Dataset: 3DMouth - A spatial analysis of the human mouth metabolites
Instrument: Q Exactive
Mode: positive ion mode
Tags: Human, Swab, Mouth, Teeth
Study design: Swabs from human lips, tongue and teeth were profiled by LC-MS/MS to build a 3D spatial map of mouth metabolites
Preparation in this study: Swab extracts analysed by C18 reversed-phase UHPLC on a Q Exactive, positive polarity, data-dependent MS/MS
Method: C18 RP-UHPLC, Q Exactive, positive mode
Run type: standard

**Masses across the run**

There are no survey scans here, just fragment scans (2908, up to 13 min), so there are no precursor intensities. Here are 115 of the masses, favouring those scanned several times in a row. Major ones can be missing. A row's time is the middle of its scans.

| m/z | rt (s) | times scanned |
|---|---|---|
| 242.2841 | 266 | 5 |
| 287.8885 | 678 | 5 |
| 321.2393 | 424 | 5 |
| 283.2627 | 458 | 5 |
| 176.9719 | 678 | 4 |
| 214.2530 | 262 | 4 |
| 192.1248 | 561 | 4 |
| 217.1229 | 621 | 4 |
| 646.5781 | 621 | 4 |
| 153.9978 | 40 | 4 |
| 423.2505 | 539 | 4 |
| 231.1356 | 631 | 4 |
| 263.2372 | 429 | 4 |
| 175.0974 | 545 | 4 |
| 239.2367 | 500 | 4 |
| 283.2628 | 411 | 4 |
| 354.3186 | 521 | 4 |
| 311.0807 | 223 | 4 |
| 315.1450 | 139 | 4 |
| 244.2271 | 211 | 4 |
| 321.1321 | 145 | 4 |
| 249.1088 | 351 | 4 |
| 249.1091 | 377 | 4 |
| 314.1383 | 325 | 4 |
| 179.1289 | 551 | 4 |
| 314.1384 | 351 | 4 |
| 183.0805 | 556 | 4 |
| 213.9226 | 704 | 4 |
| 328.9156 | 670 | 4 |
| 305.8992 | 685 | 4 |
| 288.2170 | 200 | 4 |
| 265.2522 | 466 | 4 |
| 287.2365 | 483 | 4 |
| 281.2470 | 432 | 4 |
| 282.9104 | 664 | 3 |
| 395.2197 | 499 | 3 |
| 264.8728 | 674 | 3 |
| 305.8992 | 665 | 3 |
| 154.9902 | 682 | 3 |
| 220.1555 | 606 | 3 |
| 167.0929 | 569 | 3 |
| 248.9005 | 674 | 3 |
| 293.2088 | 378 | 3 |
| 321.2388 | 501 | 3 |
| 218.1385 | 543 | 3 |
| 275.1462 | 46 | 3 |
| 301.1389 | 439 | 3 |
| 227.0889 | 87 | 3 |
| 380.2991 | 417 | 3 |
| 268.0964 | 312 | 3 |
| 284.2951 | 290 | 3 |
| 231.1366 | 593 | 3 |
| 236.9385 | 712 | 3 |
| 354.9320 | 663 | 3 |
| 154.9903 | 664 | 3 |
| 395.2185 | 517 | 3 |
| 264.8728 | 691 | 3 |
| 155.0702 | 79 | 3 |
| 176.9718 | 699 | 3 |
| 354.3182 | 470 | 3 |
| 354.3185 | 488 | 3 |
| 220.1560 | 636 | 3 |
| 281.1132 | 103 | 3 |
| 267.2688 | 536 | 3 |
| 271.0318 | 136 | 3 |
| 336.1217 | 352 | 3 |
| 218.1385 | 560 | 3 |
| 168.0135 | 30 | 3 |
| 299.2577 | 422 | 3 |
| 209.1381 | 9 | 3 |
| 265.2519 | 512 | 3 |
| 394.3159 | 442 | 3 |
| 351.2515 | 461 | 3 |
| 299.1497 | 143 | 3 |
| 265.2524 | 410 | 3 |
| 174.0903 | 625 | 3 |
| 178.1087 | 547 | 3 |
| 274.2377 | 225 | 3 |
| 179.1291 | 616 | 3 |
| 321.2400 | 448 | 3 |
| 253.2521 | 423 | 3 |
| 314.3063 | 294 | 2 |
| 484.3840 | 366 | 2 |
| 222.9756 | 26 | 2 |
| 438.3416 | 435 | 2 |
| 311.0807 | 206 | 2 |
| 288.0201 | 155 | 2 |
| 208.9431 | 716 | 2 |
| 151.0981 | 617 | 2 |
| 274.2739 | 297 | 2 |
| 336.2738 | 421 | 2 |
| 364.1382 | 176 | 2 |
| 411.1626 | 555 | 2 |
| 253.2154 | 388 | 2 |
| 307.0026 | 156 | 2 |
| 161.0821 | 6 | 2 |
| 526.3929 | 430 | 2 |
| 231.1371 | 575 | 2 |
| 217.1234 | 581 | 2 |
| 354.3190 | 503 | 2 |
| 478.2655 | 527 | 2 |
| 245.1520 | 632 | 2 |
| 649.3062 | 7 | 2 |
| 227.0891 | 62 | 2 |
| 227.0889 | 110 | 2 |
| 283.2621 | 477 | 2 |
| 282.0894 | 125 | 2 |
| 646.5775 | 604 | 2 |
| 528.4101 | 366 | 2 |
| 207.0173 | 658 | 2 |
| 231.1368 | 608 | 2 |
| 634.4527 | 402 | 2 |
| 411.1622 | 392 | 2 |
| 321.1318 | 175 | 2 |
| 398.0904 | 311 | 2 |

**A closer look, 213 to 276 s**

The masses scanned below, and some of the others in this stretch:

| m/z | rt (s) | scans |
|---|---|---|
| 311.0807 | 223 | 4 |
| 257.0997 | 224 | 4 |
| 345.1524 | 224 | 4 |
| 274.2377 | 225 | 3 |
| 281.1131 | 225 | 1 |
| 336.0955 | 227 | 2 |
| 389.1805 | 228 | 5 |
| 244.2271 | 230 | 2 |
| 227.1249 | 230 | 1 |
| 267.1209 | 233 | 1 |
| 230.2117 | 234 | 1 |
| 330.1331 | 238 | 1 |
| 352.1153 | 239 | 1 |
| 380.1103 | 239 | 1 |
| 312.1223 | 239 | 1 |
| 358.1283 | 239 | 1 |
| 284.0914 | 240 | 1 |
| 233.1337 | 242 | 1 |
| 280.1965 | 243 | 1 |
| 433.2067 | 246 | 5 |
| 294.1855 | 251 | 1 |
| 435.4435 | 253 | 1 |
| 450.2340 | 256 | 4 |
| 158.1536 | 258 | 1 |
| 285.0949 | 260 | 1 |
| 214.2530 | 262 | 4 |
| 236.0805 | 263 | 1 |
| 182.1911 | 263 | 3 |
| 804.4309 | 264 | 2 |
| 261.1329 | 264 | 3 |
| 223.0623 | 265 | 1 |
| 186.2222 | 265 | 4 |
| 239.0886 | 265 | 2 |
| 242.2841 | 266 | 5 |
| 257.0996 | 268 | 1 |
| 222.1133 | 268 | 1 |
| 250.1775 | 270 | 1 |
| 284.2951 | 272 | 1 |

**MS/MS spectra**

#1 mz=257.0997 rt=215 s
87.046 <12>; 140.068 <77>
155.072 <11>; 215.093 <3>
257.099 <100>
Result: Composition C10H18NaO6+; not identified further. This ion alone may not settle the call.

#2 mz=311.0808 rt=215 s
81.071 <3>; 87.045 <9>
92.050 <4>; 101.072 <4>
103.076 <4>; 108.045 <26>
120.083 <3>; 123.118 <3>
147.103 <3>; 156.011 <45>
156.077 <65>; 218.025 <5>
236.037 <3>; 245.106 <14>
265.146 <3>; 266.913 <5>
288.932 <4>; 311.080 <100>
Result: Neutral formula C12H14N4O4S ([M+H]+); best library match Sulfadimethoxine, SMILES COc1cc(NS(=O)(=O)c2ccc(N)cc2)nc(OC)n1. (Benzene and substituted derivatives).
Annotated peaks:
- 311.080 = C12H15N4O4S+ precursor
- 245.106 = C12H13N4O2+ loss of H2O2S
- 218.025 = C6H8N3O4S+ (*S(=O)(=O)Nc1cc(OC)nc(OC)n1)
- 156.077 = C6H10N3O2+ (*Nc1cc(OC)nc(OC)n1)
- 156.011 = C6H6NO2S+ (*S(=O)(=O)c1ccc(N)cc1)
- 108.045 = C6H6NO+

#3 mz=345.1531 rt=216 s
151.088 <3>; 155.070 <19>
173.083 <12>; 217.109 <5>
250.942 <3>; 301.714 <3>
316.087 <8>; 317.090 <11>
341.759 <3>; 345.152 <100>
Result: Composition C14H26NaO8+; not identified further. Confidence 0.96. Class: Fatty Acyls. This ion alone may not settle the call.
Annotated peaks:
- 345.152 = C14H26NaO8+ precursor
- 217.109 = C10H17O5+ loss of C4H9NaO3
- 173.083 = C8H13O4+ loss of C6H13NaO4

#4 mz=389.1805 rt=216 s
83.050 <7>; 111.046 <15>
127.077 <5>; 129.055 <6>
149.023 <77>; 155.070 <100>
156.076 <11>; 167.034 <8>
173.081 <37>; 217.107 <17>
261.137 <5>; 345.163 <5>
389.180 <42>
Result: [M+H]+ of C18H28O9; best candidate, uncertain: 1,4,7,14,17-pentaoxacyclotricosane-8,13,18,23-tetrone, O=C1CCCCC(=O)OCCOC(=O)CCCCC(=O)OCCOCCO1. Confidence 0.65.
Candidates for C18H28O9 [M+H]+, with the chance of each:
- 1,4,7,14,17-pentaoxacyclotricosane-8,13,18,23-tetrone, O=C1CCCCC(=O)OCCOC(=O)CCCCC(=O)OCCOCCO1 0.65
- not listed 0.35
Annotated peaks:
- 389.180 = C18H29O9+ precursor
- 261.137 = C12H21O6+ loss of C6H8O3
- 217.107 = C10H17O5+ loss of C8H12O4
- 173.081 = C8H13O4+
- 167.034 = C8H7O4+
- 155.070 = C8H11O3+
- 149.023 = C8H5O3+
- 129.055 = C6H9O3+
- 127.077 = C7H11O2+
- 111.046 = C6H7O2+
- 83.050 = C5H7O+

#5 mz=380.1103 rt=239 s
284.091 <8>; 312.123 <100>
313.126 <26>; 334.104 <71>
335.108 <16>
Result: Tentative composition C19H19NNaO6+. This ion alone may not settle the call. Confidence 0.88.
Annotated peaks:
- 334.104 = C18H17NNaO4+ loss of CH2O2

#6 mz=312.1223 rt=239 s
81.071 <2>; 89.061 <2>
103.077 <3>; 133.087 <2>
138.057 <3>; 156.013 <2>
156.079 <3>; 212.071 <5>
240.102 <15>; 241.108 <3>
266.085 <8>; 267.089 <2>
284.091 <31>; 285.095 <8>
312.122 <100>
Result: Ion C18H18NO4+, likely [M+H]+ of C18H17NO4; structure open. Confidence 0.90.
Annotated peaks:
- 312.122 = C18H18NO4+ precursor
- 284.091 = C16H14NO4+ loss of C2H4
- 240.102 = C15H14NO2+ loss of C3H4O2
- 212.071 = C13H10NO2+ loss of C5H8O2
- 138.057 = C7H8NO2+ loss of C11H10O2
- 103.077 = C5H11O2+
- 81.071 = C6H9+

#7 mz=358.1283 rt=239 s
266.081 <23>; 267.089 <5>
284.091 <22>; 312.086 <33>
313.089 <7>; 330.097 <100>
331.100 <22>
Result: Ion C19H20NO6+, likely [M+H]+ of C19H19NO6; structure open. Confidence 0.88.
Candidates for C19H19NO6 [M+H]+, with the chance of each:
- CCOC(=O)c1cn2c(cc1=O)-c1cc3c(cc1CC2)OCC(O)CO3 0.10
- not listed 0.90
Annotated peaks:
- 330.097 = C17H16NO6+ loss of C2H4
- 312.086 = C17H14NO5+ loss of C2H6O
- 284.091 = C16H14NO4+ loss of C3H6O2
- 267.089 = C13H15O6+ loss of C6H5N
- 266.081 = C16H12NO3+ loss of C3H8O3

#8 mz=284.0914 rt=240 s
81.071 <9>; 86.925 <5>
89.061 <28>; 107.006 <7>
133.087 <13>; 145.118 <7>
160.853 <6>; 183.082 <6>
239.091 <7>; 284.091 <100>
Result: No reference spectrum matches. No formula scored well. By mass alone: 89.061 C4H9O2+, 81.071 C6H9+. Often a marker: 89.061 (polyethylene glycol unit); isomers are possible.

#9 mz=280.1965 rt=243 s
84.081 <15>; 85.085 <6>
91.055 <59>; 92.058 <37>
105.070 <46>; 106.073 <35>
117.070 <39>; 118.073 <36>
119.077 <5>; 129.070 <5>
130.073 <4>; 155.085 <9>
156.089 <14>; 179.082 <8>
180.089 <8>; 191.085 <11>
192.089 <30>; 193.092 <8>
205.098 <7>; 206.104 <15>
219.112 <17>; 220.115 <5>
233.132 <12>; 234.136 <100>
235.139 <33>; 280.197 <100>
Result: Tentative composition C20H24N+. What was isolated is the M+2 isotope of that ion.

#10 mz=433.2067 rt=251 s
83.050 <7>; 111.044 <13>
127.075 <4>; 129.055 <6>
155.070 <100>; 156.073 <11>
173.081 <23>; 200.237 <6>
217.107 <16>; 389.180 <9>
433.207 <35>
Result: [M+H]+ of C20H32O10; best candidate, uncertain: 1,4,7,14,17,20-hexaoxacyclohexacosane-8,13,21,26-tetrone, O=C1CCCCC(=O)OCCOCCOC(=O)CCCCC(=O)OCCOCCO1. Confidence 0.67.
Candidates for C20H32O10 [M+H]+, with the chance of each:
- 1,4,7,14,17,20-hexaoxacyclohexacosane-8,13,21,26-tetrone, O=C1CCCCC(=O)OCCOCCOC(=O)CCCCC(=O)OCCOCCO1 0.67
- not listed 0.33
Annotated peaks:
- 433.207 = C20H33O10+ precursor
- 389.180 = C18H29O9+ loss of C2H4O
- 217.107 = C10H17O5+
- 173.081 = C8H13O4+
- 155.070 = C8H11O3+
- 129.055 = C6H9O3+
- 127.075 = C7H11O2+
- 111.044 = C6H7O2+
- 83.050 = C5H7O+

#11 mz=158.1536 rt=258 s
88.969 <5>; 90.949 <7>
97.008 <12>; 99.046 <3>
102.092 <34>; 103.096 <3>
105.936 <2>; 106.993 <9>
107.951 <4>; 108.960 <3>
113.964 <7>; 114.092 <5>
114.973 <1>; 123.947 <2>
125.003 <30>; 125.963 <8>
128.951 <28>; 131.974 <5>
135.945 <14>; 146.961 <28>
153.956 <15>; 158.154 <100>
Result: Tentative composition C9H20NO+.

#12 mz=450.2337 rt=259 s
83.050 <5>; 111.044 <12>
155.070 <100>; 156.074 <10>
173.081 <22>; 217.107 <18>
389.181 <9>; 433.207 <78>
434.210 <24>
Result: [M+NH4]+ of C20H32O10, probably 1,4,7,14,17,20-hexaoxacyclohexacosane-8,13,21,26-tetrone, O=C1CCCCC(=O)OCCOCCOC(=O)CCCCC(=O)OCCOCCO1. Confidence 0.74. Class: Carboxylic acids and derivatives.
Candidates for C20H32O10 [M+NH4]+, with the chance of each:
- 1,4,7,14,17,20-hexaoxacyclohexacosane-8,13,21,26-tetrone, O=C1CCCCC(=O)OCCOCCOC(=O)CCCCC(=O)OCCOCCO1 0.74
- not listed 0.26
Annotated peaks:
- 433.207 = C20H33O10+ loss of NH3
- 389.181 = C18H29O9+ loss of C2H7NO
- 217.107 = C10H17O5+
- 173.081 = C8H13O4+
- 155.070 = C8H11O3+
- 111.044 = C6H7O2+
- 83.050 = C5H7O+

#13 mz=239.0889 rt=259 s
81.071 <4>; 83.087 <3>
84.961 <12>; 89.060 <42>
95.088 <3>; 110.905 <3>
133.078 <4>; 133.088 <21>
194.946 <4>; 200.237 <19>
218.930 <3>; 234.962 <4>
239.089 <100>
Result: Ion C10H16NaO5+, likely [M+Na]+ of C10H16O5; structure open. A better scan would help confirm this. Confidence 0.75.
Annotated peaks:
- 239.089 = C10H16NaO5+ precursor
- 133.088 = C6H13O3+ loss of C4H3NaO2
- 95.088 = C7H11+ loss of C3H5NaO5
- 89.060 = C4H9O2+ loss of C6H7NaO3
- 83.087 = C6H11+ loss of C4H5NaO5
- 81.071 = C6H9+ loss of C4H7NaO5

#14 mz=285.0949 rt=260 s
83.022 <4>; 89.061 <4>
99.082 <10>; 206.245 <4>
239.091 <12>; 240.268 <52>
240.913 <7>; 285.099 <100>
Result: Tentative composition C11H18NaO7+. This ion alone may not settle the call.

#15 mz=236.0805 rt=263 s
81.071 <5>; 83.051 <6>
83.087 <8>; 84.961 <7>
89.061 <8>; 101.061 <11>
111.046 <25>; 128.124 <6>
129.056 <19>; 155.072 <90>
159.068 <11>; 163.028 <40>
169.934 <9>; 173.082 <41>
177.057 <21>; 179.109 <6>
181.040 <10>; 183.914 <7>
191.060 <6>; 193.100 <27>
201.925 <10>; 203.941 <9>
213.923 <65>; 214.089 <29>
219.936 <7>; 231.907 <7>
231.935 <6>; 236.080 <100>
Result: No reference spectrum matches. No formula scored well. By mass alone: 89.061 C4H9O2+, 83.087 C6H11+, 81.071 C6H9+.

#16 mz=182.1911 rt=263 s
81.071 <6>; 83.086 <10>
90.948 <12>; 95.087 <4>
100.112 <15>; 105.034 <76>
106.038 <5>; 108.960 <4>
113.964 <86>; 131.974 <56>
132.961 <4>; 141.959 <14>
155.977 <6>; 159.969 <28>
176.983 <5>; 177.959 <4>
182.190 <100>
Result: Tentative composition C12H24N+. Some main peaks are unassigned, so the spectrum may be mixed.

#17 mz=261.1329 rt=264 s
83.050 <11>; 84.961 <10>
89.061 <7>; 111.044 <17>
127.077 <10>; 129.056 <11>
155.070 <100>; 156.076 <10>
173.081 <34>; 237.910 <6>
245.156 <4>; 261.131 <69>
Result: Probably not a sample metabolite as such: magnesium adduct ion, MgC12H19N3O2+. Confidence 0.65.

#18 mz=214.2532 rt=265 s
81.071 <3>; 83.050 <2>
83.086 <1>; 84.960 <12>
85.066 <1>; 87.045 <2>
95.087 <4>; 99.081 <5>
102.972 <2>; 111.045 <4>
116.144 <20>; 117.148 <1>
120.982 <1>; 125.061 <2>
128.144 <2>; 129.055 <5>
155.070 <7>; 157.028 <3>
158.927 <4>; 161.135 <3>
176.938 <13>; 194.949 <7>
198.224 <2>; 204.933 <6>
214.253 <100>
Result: Tentative composition C14H32N+. A better scan would help confirm this.

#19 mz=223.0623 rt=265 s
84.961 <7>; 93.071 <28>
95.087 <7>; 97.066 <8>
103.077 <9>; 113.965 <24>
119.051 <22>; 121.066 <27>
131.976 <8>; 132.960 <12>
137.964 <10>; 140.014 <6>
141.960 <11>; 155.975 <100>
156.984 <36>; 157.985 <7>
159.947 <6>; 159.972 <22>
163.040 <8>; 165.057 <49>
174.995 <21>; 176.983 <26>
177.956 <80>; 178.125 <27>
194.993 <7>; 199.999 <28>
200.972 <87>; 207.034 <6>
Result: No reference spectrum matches. No formula scored well. By mass alone: 95.087 C7H11+, 93.071 C7H9+.

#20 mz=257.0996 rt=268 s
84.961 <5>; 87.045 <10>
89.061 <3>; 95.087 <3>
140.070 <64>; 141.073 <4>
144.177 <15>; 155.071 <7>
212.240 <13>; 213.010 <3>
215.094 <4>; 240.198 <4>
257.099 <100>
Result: Tentative composition C10H18NaO6+. This ion alone may not settle the call.

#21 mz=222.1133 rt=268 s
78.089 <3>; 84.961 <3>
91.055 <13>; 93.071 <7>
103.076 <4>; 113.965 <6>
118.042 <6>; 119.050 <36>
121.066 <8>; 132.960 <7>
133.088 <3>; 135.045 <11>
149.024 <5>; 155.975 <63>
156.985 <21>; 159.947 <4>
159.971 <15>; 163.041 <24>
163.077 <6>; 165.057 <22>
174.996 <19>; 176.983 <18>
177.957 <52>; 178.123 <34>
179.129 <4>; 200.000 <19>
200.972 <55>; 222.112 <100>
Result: Composition C12H16NO3+; not identified further. Some main peaks are unassigned, so the spectrum may be mixed.

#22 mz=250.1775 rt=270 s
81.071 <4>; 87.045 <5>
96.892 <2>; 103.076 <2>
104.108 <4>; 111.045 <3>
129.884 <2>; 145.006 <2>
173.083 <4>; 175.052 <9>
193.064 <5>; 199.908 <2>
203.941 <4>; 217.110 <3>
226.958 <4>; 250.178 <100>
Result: Tentative composition C13H25NNaO2+. This ion alone may not settle the call.

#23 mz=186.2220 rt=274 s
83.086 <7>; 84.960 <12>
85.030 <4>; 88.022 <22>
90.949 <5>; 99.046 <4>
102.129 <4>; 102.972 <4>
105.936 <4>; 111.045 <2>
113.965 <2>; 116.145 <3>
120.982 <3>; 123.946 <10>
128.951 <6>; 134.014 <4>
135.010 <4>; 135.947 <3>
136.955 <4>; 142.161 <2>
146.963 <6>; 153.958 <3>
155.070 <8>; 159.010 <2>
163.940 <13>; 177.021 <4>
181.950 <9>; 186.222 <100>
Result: Tentative composition C12H28N+. May be an in-source fragment.

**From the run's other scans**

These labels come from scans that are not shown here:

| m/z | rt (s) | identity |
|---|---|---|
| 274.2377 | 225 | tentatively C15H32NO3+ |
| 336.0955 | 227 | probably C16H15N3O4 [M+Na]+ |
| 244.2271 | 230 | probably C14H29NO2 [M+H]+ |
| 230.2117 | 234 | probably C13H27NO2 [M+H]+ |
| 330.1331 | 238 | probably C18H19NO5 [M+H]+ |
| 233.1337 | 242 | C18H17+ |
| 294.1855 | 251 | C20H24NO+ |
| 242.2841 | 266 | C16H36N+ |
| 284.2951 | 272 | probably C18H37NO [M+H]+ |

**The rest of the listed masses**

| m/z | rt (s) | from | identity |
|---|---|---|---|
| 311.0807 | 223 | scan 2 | putatively Sulfadimethoxine, C12H14N4O4S [M+H]+, often an added standard |
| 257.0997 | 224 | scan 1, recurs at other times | probably C10H18NaO6+ (perhaps background, or a peak's tail) |
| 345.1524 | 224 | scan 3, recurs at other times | probably C14H26NaO8+ (perhaps background, or a peak's tail) |
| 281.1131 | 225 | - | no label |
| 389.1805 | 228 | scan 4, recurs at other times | tentatively 1,4,7,14,17-pentaoxacyclotricosane-8,13,18,23-tetrone, C18H28O9 [M+H]+, usually a lab contaminant (perhaps background, or a peak's tail) |
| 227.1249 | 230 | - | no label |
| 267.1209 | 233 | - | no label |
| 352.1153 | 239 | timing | probably [M+Na]+ of the molecule that gives 330.1331 (C18H19NO5) |
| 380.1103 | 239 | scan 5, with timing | probably [M+Na]+ of the molecule that gives 358.1283 (C19H19NO6) |
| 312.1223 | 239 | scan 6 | probably C18H17NO4 [M+H]+ |
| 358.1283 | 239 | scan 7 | probably C19H19NO6 [M+H]+ |
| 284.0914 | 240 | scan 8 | no label |
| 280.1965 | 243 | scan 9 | perhaps an isotope peak of C20H24N+ |
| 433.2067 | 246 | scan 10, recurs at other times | tentatively 1,4,7,14,17,20-hexaoxacyclohexacosane-8,13,21,26-tetrone, C20H32O10 [M+H]+, usually a lab contaminant (perhaps background, or a peak's tail) |
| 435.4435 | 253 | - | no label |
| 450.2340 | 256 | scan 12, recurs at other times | likely 1,4,7,14,17,20-hexaoxacyclohexacosane-8,13,21,26-tetrone, C20H32O10 [M+NH4]+, usually a lab contaminant (perhaps background, or a peak's tail) |
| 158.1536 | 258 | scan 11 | tentatively C9H20NO+ |
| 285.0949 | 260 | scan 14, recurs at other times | tentatively C11H18NaO7+ (perhaps background, or a peak's tail) |
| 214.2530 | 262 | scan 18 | tentatively C14H32N+ |
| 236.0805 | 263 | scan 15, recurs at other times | no label (perhaps background, or a peak's tail) |
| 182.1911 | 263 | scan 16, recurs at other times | tentatively C12H24N+ (the spectrum may be mixed) (perhaps background, or a peak's tail) |
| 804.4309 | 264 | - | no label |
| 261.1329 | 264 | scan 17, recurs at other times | probably a magnesium adduct ion (perhaps background, or a peak's tail) |
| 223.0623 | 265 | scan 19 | no label |
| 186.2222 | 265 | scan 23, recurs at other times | tentatively C12H28N+ (perhaps background, or a peak's tail) |
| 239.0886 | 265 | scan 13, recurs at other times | probably C10H16O5 [M+Na]+ (perhaps background, or a peak's tail) |
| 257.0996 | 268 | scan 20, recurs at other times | tentatively C10H18NaO6+ (perhaps background, or a peak's tail) |
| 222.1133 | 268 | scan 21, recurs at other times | probably C12H16NO3+ (the spectrum may be mixed) (perhaps background, or a peak's tail) |
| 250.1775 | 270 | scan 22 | tentatively C13H25NNaO2+ |

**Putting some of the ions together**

- At 238 s, 2 masses probably come from one molecule, C18H19NO5: 330.1331 [M+H]+ and 352.1153 [M+Na]+.
- At 239 s, 2 masses probably come from one molecule, C19H19NO6: 358.1283 [M+H]+ and 380.1103 [M+Na]+.